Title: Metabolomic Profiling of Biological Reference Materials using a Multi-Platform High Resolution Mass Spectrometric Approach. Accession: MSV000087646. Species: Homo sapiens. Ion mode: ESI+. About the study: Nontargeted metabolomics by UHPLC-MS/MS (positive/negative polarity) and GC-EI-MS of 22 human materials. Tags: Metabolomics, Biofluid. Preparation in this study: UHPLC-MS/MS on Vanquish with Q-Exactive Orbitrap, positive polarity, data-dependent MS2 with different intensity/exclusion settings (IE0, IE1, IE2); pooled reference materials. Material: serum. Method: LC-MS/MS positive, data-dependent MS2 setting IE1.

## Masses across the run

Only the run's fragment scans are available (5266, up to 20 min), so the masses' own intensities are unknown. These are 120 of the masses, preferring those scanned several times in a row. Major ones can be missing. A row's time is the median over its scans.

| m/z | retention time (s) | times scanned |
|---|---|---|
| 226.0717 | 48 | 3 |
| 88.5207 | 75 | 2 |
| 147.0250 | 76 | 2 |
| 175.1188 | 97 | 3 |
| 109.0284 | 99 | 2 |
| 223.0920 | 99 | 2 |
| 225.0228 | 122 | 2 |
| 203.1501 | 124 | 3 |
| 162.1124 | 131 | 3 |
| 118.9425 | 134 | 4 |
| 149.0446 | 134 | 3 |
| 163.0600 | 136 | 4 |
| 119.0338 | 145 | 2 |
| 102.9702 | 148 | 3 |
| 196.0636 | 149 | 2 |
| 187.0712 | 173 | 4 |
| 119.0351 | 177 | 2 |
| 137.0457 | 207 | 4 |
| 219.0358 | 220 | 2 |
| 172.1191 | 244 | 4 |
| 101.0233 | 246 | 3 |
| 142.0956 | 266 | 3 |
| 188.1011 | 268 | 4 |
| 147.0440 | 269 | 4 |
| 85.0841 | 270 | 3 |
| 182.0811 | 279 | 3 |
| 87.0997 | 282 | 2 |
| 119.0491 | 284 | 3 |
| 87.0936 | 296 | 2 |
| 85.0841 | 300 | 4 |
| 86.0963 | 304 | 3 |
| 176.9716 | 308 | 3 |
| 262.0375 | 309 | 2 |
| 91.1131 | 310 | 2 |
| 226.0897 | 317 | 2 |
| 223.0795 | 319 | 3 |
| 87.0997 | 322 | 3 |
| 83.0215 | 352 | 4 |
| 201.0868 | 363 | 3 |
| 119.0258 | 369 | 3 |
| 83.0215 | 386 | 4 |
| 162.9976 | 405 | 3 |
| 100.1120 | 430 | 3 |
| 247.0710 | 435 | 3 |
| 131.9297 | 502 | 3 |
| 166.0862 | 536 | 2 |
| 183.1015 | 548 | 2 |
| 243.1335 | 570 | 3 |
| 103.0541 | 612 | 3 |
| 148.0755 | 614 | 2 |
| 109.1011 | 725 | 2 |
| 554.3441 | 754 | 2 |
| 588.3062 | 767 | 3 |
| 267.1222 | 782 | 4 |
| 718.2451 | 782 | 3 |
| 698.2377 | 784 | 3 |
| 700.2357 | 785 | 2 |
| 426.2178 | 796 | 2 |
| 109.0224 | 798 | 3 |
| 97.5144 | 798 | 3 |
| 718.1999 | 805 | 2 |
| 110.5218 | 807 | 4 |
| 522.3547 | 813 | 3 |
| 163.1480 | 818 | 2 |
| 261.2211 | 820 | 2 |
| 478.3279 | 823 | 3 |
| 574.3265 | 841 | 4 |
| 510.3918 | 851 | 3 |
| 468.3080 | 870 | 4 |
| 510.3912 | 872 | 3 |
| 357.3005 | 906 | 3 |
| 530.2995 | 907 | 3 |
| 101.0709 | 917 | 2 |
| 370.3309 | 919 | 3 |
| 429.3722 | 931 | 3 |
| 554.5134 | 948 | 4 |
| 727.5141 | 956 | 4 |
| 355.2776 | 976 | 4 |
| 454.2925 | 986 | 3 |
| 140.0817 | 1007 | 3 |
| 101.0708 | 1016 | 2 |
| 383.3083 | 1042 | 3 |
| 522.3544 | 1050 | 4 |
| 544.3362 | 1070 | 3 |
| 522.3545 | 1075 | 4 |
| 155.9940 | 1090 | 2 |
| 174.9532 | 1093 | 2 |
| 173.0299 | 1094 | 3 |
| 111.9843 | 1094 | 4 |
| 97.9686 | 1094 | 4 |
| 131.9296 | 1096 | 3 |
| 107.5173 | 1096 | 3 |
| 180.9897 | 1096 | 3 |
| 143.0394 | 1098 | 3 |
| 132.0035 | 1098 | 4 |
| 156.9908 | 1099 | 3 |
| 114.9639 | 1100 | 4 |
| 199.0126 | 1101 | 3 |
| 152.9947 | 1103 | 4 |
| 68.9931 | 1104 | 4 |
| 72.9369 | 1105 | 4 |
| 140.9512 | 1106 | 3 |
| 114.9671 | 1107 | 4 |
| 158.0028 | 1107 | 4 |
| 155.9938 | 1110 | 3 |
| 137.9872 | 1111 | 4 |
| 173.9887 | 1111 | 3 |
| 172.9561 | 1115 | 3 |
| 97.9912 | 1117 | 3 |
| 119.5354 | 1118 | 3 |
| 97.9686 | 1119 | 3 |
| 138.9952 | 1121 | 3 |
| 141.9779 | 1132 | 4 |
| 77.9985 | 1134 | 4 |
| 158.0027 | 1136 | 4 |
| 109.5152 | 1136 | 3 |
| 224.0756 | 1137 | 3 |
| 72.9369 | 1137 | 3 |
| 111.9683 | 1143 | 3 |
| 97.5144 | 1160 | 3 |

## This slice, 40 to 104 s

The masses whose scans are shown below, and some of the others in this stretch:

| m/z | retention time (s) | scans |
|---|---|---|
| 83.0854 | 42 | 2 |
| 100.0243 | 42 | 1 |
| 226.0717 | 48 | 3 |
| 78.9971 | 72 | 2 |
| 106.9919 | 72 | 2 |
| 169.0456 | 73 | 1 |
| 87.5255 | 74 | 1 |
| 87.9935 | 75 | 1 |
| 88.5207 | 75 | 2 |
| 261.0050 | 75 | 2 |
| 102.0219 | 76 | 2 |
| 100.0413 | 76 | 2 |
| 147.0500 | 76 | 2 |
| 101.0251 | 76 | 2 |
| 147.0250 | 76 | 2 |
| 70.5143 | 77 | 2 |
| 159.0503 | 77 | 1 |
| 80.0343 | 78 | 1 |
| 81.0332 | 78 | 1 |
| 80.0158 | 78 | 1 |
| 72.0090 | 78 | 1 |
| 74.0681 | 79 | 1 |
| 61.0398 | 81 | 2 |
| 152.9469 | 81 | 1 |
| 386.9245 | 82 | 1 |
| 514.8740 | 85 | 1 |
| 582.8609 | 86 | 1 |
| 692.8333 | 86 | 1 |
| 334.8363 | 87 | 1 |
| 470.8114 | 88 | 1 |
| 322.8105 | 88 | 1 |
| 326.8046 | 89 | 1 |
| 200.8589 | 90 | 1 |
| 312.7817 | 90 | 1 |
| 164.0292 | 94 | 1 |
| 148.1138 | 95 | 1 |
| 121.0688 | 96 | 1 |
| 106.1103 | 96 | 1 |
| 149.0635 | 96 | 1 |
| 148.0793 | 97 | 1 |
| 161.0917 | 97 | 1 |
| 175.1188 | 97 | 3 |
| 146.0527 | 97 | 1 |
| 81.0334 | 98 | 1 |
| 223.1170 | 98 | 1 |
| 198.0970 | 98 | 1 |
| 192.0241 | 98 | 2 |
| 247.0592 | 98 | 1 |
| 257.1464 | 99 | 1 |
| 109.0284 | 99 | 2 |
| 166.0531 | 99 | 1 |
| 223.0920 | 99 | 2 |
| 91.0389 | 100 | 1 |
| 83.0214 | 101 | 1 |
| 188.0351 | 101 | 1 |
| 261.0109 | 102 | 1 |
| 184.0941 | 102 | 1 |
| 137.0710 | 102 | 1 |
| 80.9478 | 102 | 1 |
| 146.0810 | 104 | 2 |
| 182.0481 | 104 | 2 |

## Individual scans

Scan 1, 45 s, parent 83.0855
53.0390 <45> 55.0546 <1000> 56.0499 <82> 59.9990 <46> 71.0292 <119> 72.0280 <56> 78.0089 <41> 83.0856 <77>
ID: Ion formula C6H11+; adduct and structure open. A better scan would help confirm this. Estimated probability 0.98.
Candidates for C6H12O [M+H-H2O]+, with the chance of each: 3-Hexen-1-ol, CCC=CCCO 0.33; 1-hexen-3-ol, C=CC(O)CCC 0.07; Cyclohexanol, OC1CCCCC1 0.06; something else 0.54

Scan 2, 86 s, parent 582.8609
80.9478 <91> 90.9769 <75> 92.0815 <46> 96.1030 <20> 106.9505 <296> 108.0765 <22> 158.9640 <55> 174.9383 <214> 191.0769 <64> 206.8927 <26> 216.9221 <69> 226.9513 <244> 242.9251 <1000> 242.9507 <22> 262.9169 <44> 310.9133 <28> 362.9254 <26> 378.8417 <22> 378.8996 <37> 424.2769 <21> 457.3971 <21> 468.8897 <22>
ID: Reads as inorganic or metal-containing ion. Estimated probability 0.80.

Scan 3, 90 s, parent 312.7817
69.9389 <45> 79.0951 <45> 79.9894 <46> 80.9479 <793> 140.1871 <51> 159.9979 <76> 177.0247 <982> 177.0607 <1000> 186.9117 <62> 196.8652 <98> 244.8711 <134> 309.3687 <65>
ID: Reads as inorganic or metal-containing ion. A better scan would help confirm this. Estimated probability 0.78.

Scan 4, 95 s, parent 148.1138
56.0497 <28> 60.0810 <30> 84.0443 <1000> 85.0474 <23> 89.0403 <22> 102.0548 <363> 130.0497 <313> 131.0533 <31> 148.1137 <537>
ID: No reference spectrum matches. No confident formula.

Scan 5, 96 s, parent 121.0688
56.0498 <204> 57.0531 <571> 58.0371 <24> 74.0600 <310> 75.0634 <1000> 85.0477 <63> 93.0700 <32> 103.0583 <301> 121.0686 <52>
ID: Ion formula C4H10NO3+; adduct and structure open. What was isolated is the M+1 isotope of that ion.

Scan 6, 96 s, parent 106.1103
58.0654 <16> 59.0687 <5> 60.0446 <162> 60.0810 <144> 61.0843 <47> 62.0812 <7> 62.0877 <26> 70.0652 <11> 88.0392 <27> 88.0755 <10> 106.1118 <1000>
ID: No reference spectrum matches. No confident formula. By mass alone: 60.0810 C3H10N+.

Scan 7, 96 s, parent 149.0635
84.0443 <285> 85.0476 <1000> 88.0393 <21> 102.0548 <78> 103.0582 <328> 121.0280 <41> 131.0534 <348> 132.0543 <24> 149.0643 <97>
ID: Ion formula C5H10NO4+; adduct and structure open. What was isolated is the M+1 isotope of that ion.

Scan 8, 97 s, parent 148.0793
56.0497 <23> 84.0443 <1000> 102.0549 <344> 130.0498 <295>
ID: Likely Glutamine, NC(=O)CCC(N)C(=O)O (C5H10N2O3, [M+H]+). Estimated probability 0.83. Likely class: Carboxylic acids and derivatives. What was isolated is the M+1 isotope of that ion.

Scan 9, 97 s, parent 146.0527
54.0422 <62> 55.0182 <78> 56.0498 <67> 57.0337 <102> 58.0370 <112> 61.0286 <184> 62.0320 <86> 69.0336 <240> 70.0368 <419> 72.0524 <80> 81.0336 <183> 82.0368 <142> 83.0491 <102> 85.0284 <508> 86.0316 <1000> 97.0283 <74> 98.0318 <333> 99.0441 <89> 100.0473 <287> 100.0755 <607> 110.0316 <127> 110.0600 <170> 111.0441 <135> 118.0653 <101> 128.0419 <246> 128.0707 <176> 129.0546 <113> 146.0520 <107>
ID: Ion formula C6H9O4+; adduct and structure open. What was isolated is the M+1 isotope of that ion.

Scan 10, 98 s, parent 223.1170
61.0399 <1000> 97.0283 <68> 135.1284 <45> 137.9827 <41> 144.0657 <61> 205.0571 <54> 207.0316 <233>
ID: Reads as siloxane background ion. A better scan would help confirm this. Estimated probability 0.93.

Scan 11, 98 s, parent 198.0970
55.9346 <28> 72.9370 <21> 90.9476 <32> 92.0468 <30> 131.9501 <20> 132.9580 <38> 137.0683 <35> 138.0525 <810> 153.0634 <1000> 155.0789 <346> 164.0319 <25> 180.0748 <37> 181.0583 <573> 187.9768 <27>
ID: Ion formula probably C6H16NO6+. Another ion of the same compound would help confirm this. Estimated probability 0.77.

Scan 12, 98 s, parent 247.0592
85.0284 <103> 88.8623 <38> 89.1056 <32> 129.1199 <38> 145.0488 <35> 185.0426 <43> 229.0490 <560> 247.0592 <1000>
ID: Likely formula C13H10O5 ([M+H]+, ion C13H11O5+). A better scan would help confirm this. Estimated probability 0.72.
Candidates for C13H10O5 [M+H]+, with the chance of each: Citromycin, Cc1cc(=O)c2c(o1)-c1cc(O)c(O)cc1OC2 0.18; something else 0.82

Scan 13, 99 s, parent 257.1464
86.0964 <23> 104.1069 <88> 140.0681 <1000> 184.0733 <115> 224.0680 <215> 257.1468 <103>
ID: Fragment formulas: 140.0681 C5H11NNaO2+, 104.1069 C5H14NO+. Ion formula C10H22N2NaO4+; adduct and structure open. Estimated probability 0.93.

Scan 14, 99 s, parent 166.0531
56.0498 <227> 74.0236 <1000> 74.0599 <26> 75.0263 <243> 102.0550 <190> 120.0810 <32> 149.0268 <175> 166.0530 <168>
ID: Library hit: Methionine sulfoxide; C5H11NO3S; [M+H]+; CS(=O)CCC(N)C(=O)O. (Organic acids and derivatives / Carboxylic acids and derivatives)

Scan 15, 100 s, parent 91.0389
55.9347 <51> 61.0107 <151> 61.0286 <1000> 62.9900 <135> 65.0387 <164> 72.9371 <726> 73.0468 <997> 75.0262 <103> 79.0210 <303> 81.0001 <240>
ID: Likely formula C3H6O3 ([M+H]+, ion C3H7O3+).

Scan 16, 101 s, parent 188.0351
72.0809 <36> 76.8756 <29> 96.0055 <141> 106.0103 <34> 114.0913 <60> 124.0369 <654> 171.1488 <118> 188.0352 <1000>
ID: Appears at about the same time as scan 14, and together they fit one molecule, C5H11NO3S, as [M+H]+ there and [M+Na]+ here. C5H11NO3S, seen as [M+Na]+; assigned to Methionine sulfoxide, C[S+]([O-])CCC(N)C(=O)O. Estimated probability 0.90. Likely class: Carboxylic acids and derivatives.
Candidates for C5H11NO3S [M+Na]+, with the chance of each: Methionine sulfoxide, C[S+]([O-])CCC(N)C(=O)O 0.90; something else 0.10

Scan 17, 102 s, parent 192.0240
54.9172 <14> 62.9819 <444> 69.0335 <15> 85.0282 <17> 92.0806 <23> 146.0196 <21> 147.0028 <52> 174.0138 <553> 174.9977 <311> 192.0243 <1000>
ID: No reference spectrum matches. No confident formula. Neutral losses: NH3 to 174.9977, H2O to 174.0138, C5H7NO3 to 62.9819.

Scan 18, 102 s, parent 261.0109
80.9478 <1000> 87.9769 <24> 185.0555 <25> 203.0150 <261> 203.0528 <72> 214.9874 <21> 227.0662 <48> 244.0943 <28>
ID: Reads as inorganic or metal-containing ion. Estimated probability 0.80.

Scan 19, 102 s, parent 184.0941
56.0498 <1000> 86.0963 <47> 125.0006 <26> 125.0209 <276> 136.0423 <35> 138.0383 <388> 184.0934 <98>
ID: Ion formula probably C7H15NNaO3+. Another ion of the same compound would help confirm this. Estimated probability 0.88.

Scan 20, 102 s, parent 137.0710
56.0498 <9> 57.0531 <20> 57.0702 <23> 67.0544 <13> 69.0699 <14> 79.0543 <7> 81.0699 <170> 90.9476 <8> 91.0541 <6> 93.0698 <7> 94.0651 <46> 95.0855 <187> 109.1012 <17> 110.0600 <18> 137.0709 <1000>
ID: Ion formula C7H9N2O+; adduct and structure open.

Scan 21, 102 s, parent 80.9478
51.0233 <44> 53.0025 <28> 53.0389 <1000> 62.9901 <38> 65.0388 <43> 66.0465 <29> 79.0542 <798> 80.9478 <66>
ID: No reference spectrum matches. No confident formula.

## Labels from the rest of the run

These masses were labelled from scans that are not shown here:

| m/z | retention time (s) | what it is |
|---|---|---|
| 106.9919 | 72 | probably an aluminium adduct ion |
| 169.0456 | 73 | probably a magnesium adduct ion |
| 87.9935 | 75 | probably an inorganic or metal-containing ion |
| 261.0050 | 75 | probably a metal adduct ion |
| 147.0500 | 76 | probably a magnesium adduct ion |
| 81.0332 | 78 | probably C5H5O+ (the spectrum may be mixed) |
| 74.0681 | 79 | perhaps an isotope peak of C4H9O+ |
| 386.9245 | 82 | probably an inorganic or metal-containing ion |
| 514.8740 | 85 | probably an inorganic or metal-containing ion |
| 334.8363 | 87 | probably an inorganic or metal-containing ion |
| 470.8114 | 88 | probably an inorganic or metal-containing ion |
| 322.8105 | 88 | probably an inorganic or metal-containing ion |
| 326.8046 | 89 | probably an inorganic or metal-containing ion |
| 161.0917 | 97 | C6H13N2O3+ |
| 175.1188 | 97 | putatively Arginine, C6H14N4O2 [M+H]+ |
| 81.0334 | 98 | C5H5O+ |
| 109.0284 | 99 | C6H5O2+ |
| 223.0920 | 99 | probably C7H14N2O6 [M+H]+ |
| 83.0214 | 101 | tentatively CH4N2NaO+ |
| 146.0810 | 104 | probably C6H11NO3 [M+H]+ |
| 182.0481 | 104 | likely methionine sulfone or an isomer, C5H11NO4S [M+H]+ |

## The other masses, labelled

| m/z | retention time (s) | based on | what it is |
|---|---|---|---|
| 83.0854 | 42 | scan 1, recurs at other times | probably C6H11+ (perhaps background, or a peak's tail) |
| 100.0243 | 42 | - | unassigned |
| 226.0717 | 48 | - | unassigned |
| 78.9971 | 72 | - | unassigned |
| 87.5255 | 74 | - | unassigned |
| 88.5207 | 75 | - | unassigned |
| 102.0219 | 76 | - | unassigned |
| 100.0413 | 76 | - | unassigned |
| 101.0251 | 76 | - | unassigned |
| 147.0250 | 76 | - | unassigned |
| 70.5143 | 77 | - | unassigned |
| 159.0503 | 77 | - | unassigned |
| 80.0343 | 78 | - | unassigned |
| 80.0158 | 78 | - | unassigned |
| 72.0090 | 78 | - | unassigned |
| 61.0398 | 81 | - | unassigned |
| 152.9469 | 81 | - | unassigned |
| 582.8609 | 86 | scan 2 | probably an inorganic or metal-containing ion |
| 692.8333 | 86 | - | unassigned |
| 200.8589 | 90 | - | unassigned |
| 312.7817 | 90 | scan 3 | probably an inorganic or metal-containing ion |
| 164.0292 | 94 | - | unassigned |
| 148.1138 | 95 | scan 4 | unassigned |
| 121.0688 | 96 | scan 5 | perhaps an isotope peak of C4H10NO3+ |
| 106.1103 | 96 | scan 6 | unassigned |
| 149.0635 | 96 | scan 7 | perhaps an isotope peak of C5H10NO4+ |
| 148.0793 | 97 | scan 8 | perhaps an isotope peak of C5H11N2O3+ |
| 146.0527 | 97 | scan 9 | perhaps an isotope peak of C6H9O4+ |
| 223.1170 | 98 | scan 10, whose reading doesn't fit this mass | unassigned |
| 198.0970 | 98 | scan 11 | tentatively C6H16NO6+ |
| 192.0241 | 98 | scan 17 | unassigned |
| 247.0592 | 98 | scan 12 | probably C13H10O5 [M+H]+ |
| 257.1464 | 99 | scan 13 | C10H22N2NaO4+ |
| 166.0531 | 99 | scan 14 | putatively Methionine sulfoxide, C5H11NO3S [M+H]+ |
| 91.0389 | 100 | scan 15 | probably C3H6O3 [M+H]+ |
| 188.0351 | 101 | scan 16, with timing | probably [M+Na]+ of the molecule that gives 166.0531 (putatively Methionine sulfoxide) |
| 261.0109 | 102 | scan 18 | probably an inorganic or metal-containing ion |
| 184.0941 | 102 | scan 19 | tentatively C7H15NNaO3+ |
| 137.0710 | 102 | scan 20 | probably C7H9N2O+ |
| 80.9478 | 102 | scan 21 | unassigned |

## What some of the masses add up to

- At 99 s, 2 masses probably come from one molecule, putatively Methionine sulfoxide (C5H11NO3S): 166.0531 [M+H]+ and 188.0351 [M+Na]+.